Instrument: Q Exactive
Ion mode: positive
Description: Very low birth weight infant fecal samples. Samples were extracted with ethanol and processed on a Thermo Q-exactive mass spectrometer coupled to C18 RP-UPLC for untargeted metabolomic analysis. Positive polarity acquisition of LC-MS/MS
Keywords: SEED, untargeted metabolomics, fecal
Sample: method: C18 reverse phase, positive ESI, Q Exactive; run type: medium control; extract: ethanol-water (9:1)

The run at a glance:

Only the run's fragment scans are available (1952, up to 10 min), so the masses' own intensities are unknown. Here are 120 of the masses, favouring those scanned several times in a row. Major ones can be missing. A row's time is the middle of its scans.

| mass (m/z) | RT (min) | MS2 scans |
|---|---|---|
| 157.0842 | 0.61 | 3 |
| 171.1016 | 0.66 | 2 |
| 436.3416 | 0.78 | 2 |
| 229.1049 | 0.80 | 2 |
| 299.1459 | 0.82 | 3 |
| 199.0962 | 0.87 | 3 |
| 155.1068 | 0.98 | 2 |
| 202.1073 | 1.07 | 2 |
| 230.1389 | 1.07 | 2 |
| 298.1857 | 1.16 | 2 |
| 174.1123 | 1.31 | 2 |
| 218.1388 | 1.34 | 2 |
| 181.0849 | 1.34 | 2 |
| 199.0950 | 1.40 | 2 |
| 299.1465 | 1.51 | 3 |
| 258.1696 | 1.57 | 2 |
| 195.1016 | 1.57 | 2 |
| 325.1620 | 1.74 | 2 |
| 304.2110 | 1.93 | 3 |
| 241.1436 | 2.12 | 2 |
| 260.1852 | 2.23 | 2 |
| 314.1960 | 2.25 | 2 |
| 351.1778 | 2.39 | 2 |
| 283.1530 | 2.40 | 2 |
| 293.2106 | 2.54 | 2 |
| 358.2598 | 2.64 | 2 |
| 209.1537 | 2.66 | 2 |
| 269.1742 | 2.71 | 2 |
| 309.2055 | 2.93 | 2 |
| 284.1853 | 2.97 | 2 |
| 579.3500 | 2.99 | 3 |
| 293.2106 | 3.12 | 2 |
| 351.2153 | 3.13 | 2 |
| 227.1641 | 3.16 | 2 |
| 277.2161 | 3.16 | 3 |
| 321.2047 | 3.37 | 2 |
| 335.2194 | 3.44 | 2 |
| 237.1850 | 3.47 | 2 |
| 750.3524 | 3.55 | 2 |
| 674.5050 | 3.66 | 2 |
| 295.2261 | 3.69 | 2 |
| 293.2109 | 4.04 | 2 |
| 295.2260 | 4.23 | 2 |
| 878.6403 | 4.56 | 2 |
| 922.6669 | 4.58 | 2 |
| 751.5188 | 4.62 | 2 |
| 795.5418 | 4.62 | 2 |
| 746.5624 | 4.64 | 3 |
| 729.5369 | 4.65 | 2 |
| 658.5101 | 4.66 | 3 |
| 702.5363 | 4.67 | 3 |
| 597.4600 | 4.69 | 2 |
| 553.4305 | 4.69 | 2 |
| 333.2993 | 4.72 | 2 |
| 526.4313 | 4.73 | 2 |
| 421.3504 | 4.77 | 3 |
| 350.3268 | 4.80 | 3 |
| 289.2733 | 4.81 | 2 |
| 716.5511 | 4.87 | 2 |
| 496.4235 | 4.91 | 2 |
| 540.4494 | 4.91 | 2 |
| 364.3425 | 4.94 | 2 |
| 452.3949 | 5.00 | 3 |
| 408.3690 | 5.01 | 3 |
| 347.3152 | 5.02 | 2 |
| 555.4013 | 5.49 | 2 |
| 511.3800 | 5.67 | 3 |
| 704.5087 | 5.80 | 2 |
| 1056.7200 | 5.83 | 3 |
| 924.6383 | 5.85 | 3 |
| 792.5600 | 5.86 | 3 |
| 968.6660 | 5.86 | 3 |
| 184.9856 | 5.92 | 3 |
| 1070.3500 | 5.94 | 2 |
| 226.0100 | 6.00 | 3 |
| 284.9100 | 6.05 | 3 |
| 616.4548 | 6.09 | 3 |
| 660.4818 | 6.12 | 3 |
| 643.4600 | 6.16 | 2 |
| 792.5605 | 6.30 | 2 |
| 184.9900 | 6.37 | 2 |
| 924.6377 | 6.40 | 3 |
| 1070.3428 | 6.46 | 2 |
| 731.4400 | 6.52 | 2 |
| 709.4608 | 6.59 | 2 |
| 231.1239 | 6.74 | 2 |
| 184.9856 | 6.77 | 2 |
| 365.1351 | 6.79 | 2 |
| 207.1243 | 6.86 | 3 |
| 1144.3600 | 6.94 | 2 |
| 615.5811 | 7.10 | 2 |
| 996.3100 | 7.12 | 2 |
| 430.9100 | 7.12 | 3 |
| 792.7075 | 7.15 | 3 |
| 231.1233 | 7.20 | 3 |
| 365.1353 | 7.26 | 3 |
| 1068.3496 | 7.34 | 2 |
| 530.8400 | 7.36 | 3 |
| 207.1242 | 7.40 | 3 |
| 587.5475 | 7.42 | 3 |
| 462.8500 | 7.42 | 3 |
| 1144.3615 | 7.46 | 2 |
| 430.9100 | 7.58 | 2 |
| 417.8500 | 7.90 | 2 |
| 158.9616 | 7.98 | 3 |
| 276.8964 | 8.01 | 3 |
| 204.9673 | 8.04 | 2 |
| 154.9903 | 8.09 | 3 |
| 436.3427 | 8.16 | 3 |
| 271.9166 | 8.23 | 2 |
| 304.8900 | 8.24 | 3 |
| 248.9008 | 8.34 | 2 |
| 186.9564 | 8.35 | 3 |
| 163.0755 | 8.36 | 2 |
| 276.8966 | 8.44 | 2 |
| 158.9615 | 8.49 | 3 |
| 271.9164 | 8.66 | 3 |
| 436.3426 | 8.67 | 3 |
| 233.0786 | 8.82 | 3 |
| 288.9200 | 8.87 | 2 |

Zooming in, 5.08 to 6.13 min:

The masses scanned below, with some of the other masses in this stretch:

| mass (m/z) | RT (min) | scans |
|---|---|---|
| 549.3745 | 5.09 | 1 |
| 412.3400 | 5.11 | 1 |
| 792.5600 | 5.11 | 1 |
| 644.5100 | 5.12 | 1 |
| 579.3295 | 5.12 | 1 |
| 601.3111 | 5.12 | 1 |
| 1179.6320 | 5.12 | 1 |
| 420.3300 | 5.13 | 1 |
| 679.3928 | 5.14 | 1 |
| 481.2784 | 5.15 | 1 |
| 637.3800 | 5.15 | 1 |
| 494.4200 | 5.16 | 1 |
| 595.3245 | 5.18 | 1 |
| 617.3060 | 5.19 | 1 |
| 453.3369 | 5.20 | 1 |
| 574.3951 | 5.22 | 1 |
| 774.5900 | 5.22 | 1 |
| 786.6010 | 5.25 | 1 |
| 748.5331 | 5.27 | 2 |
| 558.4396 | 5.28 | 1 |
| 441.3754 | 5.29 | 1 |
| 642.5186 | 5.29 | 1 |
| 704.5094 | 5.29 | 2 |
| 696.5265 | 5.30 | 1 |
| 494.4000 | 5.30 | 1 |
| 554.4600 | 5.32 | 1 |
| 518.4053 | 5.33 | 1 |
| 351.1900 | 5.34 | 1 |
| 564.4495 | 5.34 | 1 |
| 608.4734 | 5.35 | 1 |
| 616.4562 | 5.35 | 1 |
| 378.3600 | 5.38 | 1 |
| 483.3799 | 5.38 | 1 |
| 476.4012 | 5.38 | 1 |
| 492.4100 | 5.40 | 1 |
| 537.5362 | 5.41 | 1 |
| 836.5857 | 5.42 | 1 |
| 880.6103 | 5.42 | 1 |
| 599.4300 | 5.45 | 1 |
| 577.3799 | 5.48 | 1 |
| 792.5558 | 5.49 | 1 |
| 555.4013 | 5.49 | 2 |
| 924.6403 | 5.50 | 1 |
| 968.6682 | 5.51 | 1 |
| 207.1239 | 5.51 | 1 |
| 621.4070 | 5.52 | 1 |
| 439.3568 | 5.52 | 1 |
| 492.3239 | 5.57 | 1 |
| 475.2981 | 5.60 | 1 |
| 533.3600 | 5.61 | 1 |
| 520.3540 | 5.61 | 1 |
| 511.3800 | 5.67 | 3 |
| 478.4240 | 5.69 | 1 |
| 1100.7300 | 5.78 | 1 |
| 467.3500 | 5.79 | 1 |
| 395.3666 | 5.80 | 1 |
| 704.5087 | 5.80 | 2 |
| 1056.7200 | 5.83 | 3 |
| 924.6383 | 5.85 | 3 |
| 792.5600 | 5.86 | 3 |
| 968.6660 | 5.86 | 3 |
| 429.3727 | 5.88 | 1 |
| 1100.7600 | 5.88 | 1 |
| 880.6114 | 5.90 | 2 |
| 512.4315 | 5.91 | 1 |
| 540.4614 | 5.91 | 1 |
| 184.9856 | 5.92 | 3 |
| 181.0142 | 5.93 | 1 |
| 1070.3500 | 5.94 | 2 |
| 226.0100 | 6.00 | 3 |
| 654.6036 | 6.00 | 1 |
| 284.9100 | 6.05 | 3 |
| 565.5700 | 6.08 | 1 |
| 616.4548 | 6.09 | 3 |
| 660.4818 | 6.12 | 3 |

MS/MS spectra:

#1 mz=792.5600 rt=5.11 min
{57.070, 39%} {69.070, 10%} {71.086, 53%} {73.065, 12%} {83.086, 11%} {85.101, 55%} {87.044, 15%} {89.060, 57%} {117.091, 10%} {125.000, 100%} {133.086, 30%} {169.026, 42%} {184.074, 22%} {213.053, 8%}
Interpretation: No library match. No confident formula. Small ions: 89.060 C4H9O2+, 87.044 C4H7O2+, 85.101 C6H13+, 83.086 C6H11+, 73.065 C4H9O+, 71.086 C5H11+, 69.070 C5H9+, 57.070 C4H9+.

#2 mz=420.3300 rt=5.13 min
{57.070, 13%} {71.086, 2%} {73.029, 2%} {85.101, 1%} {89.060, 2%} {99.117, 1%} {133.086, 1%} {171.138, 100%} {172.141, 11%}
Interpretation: [M+NH4]+ of C22H42O6, probably Triethylene glycol bis(2-ethylhexanoate), CCCCC(CC)C(=O)OCCOCCOCCOC(=O)C(CC)CCCC. Confidence 0.76.
Ranked candidates for C22H42O6 [M+NH4]+: 0.76 Triethylene glycol bis(2-ethylhexanoate), CCCCC(CC)C(=O)OCCOCCOCCOC(=O)C(CC)CCCC | 0.24 none of these
Fragment ions: 57.070: C4H9+ from *CCCC | 171.138: C10H19O2+ from *CCOC(=O)C(CC)CCCC

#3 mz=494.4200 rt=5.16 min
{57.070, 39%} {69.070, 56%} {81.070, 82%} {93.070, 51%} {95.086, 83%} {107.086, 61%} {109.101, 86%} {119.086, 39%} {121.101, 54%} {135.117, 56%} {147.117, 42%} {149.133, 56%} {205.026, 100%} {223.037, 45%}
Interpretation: Best ion formula, uncertain: C30H56NO4+. Confidence 0.64.
Ranked candidates for C30H52O4 [M+NH4]+: 0.07 CC(C)=CCCC(C)=CCCC(C)=CCCC(O)C1(C)CCC(C2(C)CCC(C(C)(C)O)O2)O1 | 0.07 CC(C)=CCCC(C)=CCCC(C)(O)C1CCC(C2(C)CCC(C(C)(O)CCC=C(C)C)O2)O1 | 0.86 none of these
Fragment ions: 57.070: C4H9+ | 69.070: C5H9+ | 81.070: C6H9+ | 93.070: C7H9+ | 95.086: C7H11+ | 107.086: C8H11+ | 109.101: C8H13+ | 119.086: C9H11+ | 121.101: C9H13+ | 135.117: C10H15+ | 147.117: C11H15+ | 149.133: C11H17+

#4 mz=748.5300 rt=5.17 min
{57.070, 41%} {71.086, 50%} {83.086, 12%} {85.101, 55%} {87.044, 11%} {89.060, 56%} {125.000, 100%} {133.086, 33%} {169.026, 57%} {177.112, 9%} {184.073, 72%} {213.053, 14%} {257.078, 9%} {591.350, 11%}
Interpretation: Best ion formula, uncertain: C36H79NO12P+. Confidence 0.73.
Fragment ions: 57.070: C4H9+ | 71.086: C5H11+ | 83.086: C6H11+ | 85.101: C6H13+ | 87.044: C4H7O2+ | 89.060: C4H9O2+ | 125.000: C2H6O4P+ | 133.086: C6H13O3+ | 169.026: C4H10O5P+ | 177.112: C8H17O4+ | 184.073: C5H15NO4P+ | 213.053: C6H14O6P+ | 257.078: C8H18O7P+ | 591.350: C26H56O12P+

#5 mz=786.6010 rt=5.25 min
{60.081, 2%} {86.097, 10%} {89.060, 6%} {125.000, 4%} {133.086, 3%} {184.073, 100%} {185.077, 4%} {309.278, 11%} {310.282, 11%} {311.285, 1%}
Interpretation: [M+H]+ of PC 36:2, C44H84NO8P (rule-based lipid annotation). Sum composition; the individual chains are not resolved.
Fragment ions: 86.097: C5H12N+ | 125.000: C2H6O4P+ | 184.073: C5H15NO4P+ | 309.278: C20H37O2+

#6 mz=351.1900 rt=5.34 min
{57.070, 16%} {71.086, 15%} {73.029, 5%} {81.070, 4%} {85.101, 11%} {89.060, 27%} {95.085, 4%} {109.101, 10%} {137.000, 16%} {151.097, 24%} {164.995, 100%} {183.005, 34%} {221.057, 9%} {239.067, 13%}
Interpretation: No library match. No confident formula. Small ions: 109.101 C8H13+, 89.060 C4H9O2+, 85.101 C6H13+, 73.029 C3H5O2+, 71.086 C5H11+, 57.070 C4H9+.

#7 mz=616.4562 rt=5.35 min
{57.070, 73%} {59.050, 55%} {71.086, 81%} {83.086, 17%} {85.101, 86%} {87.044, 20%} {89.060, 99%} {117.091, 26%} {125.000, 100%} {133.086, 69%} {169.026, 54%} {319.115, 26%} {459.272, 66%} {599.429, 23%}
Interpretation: C30H67NO9P+; most likely C30H63O9P as [M+NH4]+. No structure assigned. Confidence 0.76.
Fragment ions: 57.070: C4H9+ | 59.050: C3H7O+ | 71.086: C5H11+ | 83.086: C6H11+ | 85.101: C6H13+ | 87.044: C4H7O2+ | 89.060: C4H9O2+ | 117.091: C6H13O2+ | 125.000: C2H6O4P+ | 133.086: C6H13O3+ | 169.026: C4H10O5P+ | 319.115: C10H24O9P+ | 459.272: C20H44O9P+ | 599.429: C30H64O9P+ (NH3 lost)

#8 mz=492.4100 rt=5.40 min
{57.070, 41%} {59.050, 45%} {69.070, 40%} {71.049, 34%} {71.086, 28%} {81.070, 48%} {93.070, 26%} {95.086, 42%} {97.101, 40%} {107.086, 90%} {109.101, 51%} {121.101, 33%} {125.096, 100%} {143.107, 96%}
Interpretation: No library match. No confident formula. Small ions: 121.101 C9H13+, 109.101 C8H13+, 107.086 C8H11+, 97.101 C7H13+, 95.086 C7H11+, 93.070 C7H9+, 81.070 C6H9+, 71.086 C5H11+, 71.049 C4H7O+, 69.070 C5H9+, 59.050 C3H7O+, 57.070 C4H9+.

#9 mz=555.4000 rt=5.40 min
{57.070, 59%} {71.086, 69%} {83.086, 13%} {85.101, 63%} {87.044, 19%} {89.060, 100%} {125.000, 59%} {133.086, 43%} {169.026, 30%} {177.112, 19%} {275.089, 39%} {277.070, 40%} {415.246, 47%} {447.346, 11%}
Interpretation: Tentatively bis[2-(2-decoxyethoxy)ethyl] hydrogen phosphate, CCCCCCCCCCOCCOCCOP(=O)(O)OCCOCCOCCCCCCCCCC or a related isomer (C28H59O8P, [M+H]+). Confidence 0.51. Class: Organic phosphoric acids and derivatives.
Ranked candidates for C28H59O8P [M+H]+: 0.42 bis[2-(2-decoxyethoxy)ethyl] hydrogen phosphate, CCCCCCCCCCOCCOCCOP(=O)(O)OCCOCCOCCCCCCCCCC | 0.06 CCCCCCCCCCCCCCCCCCCCOCCOCCOCCOCCOP(=O)(O)O | 0.52 none of these
Fragment ions: 57.070: C4H9+ | 71.086: C5H11+ | 83.086: C6H11+ | 85.101: C6H13+ | 87.044: C4H7O2+ | 125.000: C2H6O4P+ | 169.026: C4H10O5P+ | 275.089: C8H20O8P+ | 415.246: C18H40O8P+ | 447.346: C28H47O4+

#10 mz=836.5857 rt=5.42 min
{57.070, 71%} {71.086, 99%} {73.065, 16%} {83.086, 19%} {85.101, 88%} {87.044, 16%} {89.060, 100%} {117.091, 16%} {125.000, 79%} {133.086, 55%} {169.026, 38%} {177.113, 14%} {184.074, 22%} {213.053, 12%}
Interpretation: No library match. No confident formula. Small ions: 89.060 C4H9O2+, 87.044 C4H7O2+, 85.101 C6H13+, 83.086 C6H11+, 73.065 C4H9O+, 71.086 C5H11+, 57.070 C4H9+.

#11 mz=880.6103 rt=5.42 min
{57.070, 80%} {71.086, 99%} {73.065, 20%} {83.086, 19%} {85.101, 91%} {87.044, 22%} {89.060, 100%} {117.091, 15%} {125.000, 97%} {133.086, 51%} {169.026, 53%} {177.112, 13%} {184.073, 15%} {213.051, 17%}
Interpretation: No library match. No confident formula. Small ions: 89.060 C4H9O2+, 87.044 C4H7O2+, 85.101 C6H13+, 83.086 C6H11+, 73.065 C4H9O+, 71.086 C5H11+, 57.070 C4H9+.

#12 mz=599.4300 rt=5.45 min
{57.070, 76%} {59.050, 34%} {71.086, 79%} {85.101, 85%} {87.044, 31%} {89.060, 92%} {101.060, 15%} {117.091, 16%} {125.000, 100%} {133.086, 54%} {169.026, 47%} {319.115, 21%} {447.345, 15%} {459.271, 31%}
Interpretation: C30H64O9P+; most likely C30H63O9P as [M+H]+. No structure assigned. Confidence 0.80.
Fragment ions: 57.070: C4H9+ | 59.050: C3H7O+ | 71.086: C5H11+ | 85.101: C6H13+ | 87.044: C4H7O2+ | 89.060: C4H9O2+ | 101.060: C5H9O2+ | 117.091: C6H13O2+ | 125.000: C2H6O4P+ | 133.086: C6H13O3+ | 169.026: C4H10O5P+ | 319.115: C10H24O9P+ | 447.345: C28H47O4+ | 459.271: C20H44O9P+

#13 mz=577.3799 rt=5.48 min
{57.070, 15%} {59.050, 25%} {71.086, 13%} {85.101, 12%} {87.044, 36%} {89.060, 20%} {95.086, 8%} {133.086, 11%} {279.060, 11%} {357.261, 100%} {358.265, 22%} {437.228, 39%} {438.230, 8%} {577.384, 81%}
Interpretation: Comes out with scan 9, and the two masses fit one molecule, C28H59O8P, as [M+H]+ there and [M+Na]+ here. Going by this scan only: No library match. No confident formula. Small ions: 95.086 C7H11+, 89.060 C4H9O2+, 87.044 C4H7O2+, 85.101 C6H13+, 71.086 C5H11+, 59.050 C3H7O+, 57.070 C4H9+.

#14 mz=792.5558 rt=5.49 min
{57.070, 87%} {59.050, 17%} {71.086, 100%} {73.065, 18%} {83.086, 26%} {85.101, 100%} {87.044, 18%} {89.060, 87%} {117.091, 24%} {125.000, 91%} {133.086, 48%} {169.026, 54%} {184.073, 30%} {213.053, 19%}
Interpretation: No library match. No confident formula. Small ions: 89.060 C4H9O2+, 87.044 C4H7O2+, 85.101 C6H13+, 83.086 C6H11+, 73.065 C4H9O+, 71.086 C5H11+, 59.050 C3H7O+, 57.070 C4H9+.

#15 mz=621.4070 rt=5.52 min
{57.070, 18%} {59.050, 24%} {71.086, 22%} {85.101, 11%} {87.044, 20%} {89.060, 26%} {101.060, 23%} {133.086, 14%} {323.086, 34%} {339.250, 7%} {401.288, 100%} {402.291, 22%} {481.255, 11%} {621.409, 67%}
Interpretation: Appears at about the same time as scan 12, and the two masses fit one molecule, C30H63O9P, as [M+H]+ there and [M+Na]+ here. Without that clue: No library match. No confident formula. Small ions: 89.060 C4H9O2+, 87.044 C4H7O2+, 85.101 C6H13+, 71.086 C5H11+, 59.050 C3H7O+, 57.070 C4H9+.

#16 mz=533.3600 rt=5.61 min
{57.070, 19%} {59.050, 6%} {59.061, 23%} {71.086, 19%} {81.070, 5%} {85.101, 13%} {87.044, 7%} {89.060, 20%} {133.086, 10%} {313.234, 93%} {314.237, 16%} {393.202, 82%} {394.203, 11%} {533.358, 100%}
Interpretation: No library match. No confident formula. Small ions: 89.060 C4H9O2+, 87.044 C4H7O2+, 85.101 C6H13+, 81.070 C6H9+, 71.086 C5H11+, 59.061 C2H7N2+, 59.050 C3H7O+, 57.070 C4H9+.

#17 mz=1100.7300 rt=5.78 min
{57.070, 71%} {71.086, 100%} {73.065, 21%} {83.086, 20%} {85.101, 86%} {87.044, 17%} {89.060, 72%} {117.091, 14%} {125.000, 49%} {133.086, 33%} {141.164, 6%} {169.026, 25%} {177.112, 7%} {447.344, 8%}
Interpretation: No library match. No confident formula. Small ions: 141.164 C10H21+, 89.060 C4H9O2+, 87.044 C4H7O2+, 85.101 C6H13+, 83.086 C6H11+, 73.065 C4H9O+, 71.086 C5H11+, 57.070 C4H9+.

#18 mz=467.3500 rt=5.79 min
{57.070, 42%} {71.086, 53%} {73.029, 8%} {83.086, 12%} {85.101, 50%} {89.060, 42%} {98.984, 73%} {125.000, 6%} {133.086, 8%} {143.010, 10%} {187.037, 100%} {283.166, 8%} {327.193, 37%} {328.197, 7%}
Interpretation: Best ion formula, uncertain: C24H52O6P+. Confidence 0.54.
Fragment ions: 57.070: C4H9+ | 71.086: C5H11+ | 73.029: C3H5O2+ | 83.086: C6H11+ | 85.101: C6H13+ | 98.984: H4O4P+ | 125.000: C2H6O4P+ | 143.010: C2H8O5P+ | 187.037: C4H12O6P+ | 283.166: C12H28O5P+ | 327.193: C14H32O6P+

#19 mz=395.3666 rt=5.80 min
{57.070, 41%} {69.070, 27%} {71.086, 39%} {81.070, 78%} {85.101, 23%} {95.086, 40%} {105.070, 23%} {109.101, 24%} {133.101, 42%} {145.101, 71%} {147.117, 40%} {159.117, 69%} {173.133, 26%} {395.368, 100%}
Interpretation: C29H47+; most likely C29H50O2 as [M+H-2H2O]+. No structure assigned. Confidence 0.86. Class: Steroids and steroid derivatives.
Fragment ions: 57.070: C4H9+ | 69.070: C5H9+ | 71.086: C5H11+ | 81.070: C6H9+ | 85.101: C6H13+ | 95.086: C7H11+ | 105.070: C8H9+ | 109.101: C8H13+ | 133.101: C10H13+ | 145.101: C11H13+ | 147.117: C11H15+ | 159.117: C12H15+ | 173.133: C13H17+ | 395.368: precursor

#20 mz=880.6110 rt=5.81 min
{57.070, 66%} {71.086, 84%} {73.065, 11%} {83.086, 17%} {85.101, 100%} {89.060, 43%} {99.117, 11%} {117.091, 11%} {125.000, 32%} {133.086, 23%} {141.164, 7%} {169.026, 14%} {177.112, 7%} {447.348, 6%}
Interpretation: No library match. No confident formula. Small ions: 141.164 C10H21+, 99.117 C7H15+, 89.060 C4H9O2+, 85.101 C6H13+, 83.086 C6H11+, 73.065 C4H9O+, 71.086 C5H11+, 57.070 C4H9+.

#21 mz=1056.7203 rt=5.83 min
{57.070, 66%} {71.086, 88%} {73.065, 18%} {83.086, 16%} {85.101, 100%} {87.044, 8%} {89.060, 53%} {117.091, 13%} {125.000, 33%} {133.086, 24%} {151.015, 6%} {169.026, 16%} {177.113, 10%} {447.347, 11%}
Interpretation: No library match. No confident formula. Small ions: 89.060 C4H9O2+, 87.044 C4H7O2+, 85.101 C6H13+, 83.086 C6H11+, 73.065 C4H9O+, 71.086 C5H11+, 57.070 C4H9+.

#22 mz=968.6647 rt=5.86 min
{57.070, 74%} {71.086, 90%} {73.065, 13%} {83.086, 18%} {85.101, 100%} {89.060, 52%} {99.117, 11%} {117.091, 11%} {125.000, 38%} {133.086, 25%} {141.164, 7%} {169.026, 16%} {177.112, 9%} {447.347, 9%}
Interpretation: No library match. No confident formula. Small ions: 141.164 C10H21+, 99.117 C7H15+, 89.060 C4H9O2+, 85.101 C6H13+, 83.086 C6H11+, 73.065 C4H9O+, 71.086 C5H11+, 57.070 C4H9+.

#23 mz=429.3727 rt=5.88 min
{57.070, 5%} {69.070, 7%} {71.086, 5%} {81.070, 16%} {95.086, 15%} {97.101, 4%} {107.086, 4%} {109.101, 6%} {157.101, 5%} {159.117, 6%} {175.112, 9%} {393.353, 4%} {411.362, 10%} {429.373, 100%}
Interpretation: Tentatively CCC(CCC(C)C1CCC2C3C(=O)C=C4CC(O)CCC4(C)C3CCC12C)C(C)C or a related isomer (C29H48O2, [M+H]+). Confidence 0.50. Class: Steroids and steroid derivatives.
Ranked candidates for C29H48O2 [M+H]+: 0.24 CCC(CCC(C)C1CCC2C3C(=O)C=C4CC(O)CCC4(C)C3CCC12C)C(C)C | 0.10 6alpha-hydroxystigmast-4-en-3-one, CCC(CCC(C)C1CCC2C3CC(O)C4=CC(=O)CCC4(C)C3CCC12C)C(C)C | 0.05 CCC(CCC(C)C1CCC2C3C(C=O)=C4CC(O)CCC4(C)C3CCC12C)C(C)C | 0.61 none of these
Fragment ions: 57.070: C4H9+ | 69.070: C5H9+ | 71.086: C5H11+ | 81.070: C6H9+ | 95.086: C7H11+ | 97.101: C7H13+ | 107.086: C8H11+ | 109.101: C8H13+ | 157.101: C12H13+ | 159.117: C12H15+ | 175.112: C12H15O+ | 393.353: C29H45+ (2 H2O lost) | 411.362: C29H47O+ (H2O lost) | 429.373: precursor

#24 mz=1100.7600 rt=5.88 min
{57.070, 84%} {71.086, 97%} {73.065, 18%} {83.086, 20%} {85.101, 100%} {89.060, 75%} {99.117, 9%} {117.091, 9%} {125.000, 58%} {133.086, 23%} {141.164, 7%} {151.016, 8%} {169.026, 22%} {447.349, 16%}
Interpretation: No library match. No confident formula. Small ions: 141.164 C10H21+, 117.091 C6H13O2+, 99.117 C7H15+, 89.060 C4H9O2+, 85.101 C6H13+, 83.086 C6H11+, 71.086 C5H11+, 57.070 C4H9+.

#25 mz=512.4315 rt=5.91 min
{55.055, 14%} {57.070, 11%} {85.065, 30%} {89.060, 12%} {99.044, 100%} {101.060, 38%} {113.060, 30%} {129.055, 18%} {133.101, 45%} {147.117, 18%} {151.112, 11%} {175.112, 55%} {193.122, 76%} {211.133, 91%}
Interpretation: C30H58NO5+; most likely C30H54O5 as [M+NH4]+. No structure assigned. Confidence 0.76.
Fragment ions: 55.055: C4H7+ | 57.070: C4H9+ | 85.065: C5H9O+ | 99.044: C5H7O2+ | 101.060: C5H9O2+ | 113.060: C6H9O2+ | 129.055: C6H9O3+ | 133.101: C10H13+ | 147.117: C11H15+ | 151.112: C10H15O+ | 175.112: C12H15O+ | 193.122: C12H17O2+ | 211.133: C12H19O3+

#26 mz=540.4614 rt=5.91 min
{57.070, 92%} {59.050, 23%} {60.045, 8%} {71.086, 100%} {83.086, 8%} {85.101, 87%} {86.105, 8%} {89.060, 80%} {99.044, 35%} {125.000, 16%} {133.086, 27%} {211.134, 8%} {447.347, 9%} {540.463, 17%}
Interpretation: Best ion formula, uncertain: C32H62NO5+. This ion alone may not settle the call. Confidence 0.70.
Fragment ions: 57.070: C4H9+ | 59.050: C3H7O+ | 71.086: C5H11+ | 83.086: C6H11+ | 85.101: C6H13+ | 99.044: C5H7O2+ | 211.134: C12H19O3+ | 540.463: precursor

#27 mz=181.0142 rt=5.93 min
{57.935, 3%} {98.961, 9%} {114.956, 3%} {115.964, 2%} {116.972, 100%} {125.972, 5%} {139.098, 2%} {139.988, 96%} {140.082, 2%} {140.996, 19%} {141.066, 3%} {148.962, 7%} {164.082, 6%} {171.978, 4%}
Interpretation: Reads as inorganic or metal-containing ion. Confidence 0.80.

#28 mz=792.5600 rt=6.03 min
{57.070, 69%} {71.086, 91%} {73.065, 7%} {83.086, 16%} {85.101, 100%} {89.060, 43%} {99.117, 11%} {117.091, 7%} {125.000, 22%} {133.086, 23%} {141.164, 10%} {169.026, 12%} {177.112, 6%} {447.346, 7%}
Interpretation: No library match. No confident formula. Small ions: 141.164 C10H21+, 99.117 C7H15+, 89.060 C4H9O2+, 85.101 C6H13+, 83.086 C6H11+, 73.065 C4H9O+, 71.086 C5H11+, 57.070 C4H9+.

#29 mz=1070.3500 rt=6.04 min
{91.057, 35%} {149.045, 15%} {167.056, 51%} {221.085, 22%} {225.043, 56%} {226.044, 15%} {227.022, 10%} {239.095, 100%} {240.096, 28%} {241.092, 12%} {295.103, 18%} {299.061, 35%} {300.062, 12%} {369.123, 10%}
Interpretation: Reads as siloxane background ion. Confidence 0.95.

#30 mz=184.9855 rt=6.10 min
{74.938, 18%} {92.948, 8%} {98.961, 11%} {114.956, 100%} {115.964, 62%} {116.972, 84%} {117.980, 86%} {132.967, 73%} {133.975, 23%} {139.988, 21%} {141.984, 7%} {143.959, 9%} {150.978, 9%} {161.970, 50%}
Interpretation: Reads as inorganic or metal-containing ion. Confidence 0.80.

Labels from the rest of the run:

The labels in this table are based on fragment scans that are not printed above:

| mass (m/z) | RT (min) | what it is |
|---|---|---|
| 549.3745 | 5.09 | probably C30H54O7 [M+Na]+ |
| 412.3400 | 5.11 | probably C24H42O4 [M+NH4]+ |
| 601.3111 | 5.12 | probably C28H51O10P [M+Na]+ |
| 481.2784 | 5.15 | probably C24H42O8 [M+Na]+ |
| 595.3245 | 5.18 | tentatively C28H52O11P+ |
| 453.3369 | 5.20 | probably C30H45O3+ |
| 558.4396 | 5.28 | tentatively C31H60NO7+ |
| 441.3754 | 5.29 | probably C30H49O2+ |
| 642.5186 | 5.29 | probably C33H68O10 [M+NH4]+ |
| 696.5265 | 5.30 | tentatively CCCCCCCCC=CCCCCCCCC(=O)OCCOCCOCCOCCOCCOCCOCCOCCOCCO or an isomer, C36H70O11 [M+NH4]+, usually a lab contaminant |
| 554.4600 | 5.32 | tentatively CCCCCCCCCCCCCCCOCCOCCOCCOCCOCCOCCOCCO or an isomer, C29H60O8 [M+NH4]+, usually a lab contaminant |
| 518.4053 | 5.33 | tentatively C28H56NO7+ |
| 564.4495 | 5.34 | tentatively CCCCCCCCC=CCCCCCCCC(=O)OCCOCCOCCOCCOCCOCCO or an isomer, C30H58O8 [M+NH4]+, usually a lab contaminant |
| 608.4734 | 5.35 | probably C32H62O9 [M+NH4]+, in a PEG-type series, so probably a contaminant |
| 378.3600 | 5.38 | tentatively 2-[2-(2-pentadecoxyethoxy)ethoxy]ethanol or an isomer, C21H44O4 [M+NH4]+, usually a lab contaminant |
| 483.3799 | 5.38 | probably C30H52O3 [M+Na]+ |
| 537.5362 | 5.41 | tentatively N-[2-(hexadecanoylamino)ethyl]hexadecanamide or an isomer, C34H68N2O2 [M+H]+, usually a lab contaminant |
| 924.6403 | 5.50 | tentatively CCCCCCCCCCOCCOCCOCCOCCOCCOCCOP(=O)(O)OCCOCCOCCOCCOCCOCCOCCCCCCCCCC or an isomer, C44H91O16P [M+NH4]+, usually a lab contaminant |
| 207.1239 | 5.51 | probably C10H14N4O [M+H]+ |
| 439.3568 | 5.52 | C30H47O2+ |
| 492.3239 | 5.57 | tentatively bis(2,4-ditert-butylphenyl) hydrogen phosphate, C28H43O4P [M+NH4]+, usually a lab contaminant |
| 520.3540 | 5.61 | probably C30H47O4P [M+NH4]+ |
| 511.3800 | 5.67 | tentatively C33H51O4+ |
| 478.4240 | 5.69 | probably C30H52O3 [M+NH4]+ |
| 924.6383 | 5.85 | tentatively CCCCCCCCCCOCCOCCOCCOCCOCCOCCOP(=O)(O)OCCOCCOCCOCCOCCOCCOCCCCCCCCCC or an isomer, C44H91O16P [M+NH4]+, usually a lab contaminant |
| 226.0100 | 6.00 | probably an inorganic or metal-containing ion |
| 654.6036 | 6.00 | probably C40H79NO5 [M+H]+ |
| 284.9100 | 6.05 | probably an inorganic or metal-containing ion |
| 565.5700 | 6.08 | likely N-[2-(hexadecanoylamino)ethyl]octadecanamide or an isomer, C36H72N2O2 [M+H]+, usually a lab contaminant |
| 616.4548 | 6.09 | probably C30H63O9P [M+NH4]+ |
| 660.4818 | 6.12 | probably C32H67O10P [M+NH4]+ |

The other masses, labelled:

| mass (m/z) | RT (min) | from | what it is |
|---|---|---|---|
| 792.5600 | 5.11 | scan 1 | no label |
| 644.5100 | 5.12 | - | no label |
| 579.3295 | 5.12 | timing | probably [M+H]+ of the molecule that gives 601.3111 (C28H51O10P) |
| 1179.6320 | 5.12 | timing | probably [2M+Na]+ of the molecule that gives 601.3111 (C28H51O10P) |
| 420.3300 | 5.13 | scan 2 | likely Triethylene glycol bis(2-ethylhexanoate), C22H42O6 [M+NH4]+, usually a lab contaminant |
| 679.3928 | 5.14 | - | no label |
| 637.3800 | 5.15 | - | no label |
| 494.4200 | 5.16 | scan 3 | tentatively C30H56NO4+ |
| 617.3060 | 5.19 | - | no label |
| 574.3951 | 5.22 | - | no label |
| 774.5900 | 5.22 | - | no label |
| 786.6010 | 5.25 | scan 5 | PC 36:2, C44H84NO8P [M+H]+ |
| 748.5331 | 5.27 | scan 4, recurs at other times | tentatively C36H79NO12P+ (perhaps background, or a peak's tail) |
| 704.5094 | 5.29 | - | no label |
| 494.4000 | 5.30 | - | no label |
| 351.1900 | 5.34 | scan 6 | no label |
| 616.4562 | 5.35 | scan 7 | probably C30H63O9P [M+NH4]+ |
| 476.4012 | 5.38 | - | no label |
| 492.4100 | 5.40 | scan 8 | no label |
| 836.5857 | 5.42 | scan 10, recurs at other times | no label (perhaps background, or a peak's tail) |
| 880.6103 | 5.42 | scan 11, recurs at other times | no label (perhaps background, or a peak's tail) |
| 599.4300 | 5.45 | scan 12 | probably C30H63O9P [M+H]+ |
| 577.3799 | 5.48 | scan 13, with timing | probably [M+Na]+ of the molecule that gives 555.4013 (C28H59O8P) |
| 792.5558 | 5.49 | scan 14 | no label |
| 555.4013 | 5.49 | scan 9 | tentatively bis[2-(2-decoxyethoxy)ethyl] hydrogen phosphate or an isomer, C28H59O8P [M+H]+ |
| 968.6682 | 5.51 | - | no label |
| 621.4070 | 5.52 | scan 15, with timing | probably [M+Na]+ of the molecule that gives 599.4300 (C30H63O9P) |
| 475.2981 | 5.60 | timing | probably [M+H]+ of the molecule that gives 492.3239 (C28H43O4P), usually a lab contaminant |
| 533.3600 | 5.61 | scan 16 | no label |
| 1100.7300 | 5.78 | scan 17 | no label |
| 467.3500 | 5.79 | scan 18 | tentatively C24H52O6P+ |
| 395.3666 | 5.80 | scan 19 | probably C29H50O2 [M+H-2H2O]+ |
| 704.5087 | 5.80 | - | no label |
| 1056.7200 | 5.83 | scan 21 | no label |
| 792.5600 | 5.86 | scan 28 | no label |
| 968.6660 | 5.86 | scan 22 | no label |
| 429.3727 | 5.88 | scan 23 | tentatively CCC(CCC(C)C1CCC2C3C(=O)C=C4CC(O)CCC4(C)C3CCC12C)C(C)C or an isomer, C29H48O2 [M+H]+ |
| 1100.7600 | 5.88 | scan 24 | no label |
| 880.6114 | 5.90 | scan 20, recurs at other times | no label (perhaps background, or a peak's tail) |
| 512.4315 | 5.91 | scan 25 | probably C30H54O5 [M+NH4]+ |
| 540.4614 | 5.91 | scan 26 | tentatively C32H62NO5+ |
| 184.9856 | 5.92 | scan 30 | probably an inorganic or metal-containing ion |
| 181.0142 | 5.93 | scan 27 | probably an inorganic or metal-containing ion |
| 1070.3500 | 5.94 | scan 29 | probably a siloxane background ion |

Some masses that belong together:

- At 5.12 min, 3 masses probably come from one molecule, C28H51O10P: 601.3111 [M+Na]+, 579.3295 [M+H]+ and 1179.6320 [2M+Na]+.
- At 5.45 min, 2 masses probably come from one molecule, C30H63O9P: 599.4300 [M+H]+ and 621.4070 [M+Na]+.
- At 5.49 min, 2 masses probably come from one molecule, tentatively bis[2-(2-decoxyethoxy)ethyl] hydrogen phosphate or an isomer (C28H59O8P): 555.4013 [M+H]+ and 577.3799 [M+Na]+.
- At 5.57 min, 2 masses probably come from one molecule, tentatively bis(2,4-ditert-butylphenyl) hydrogen phosphate (C28H43O4P), usually a lab contaminant: 492.3239 [M+NH4]+ and 475.2981 [M+H]+.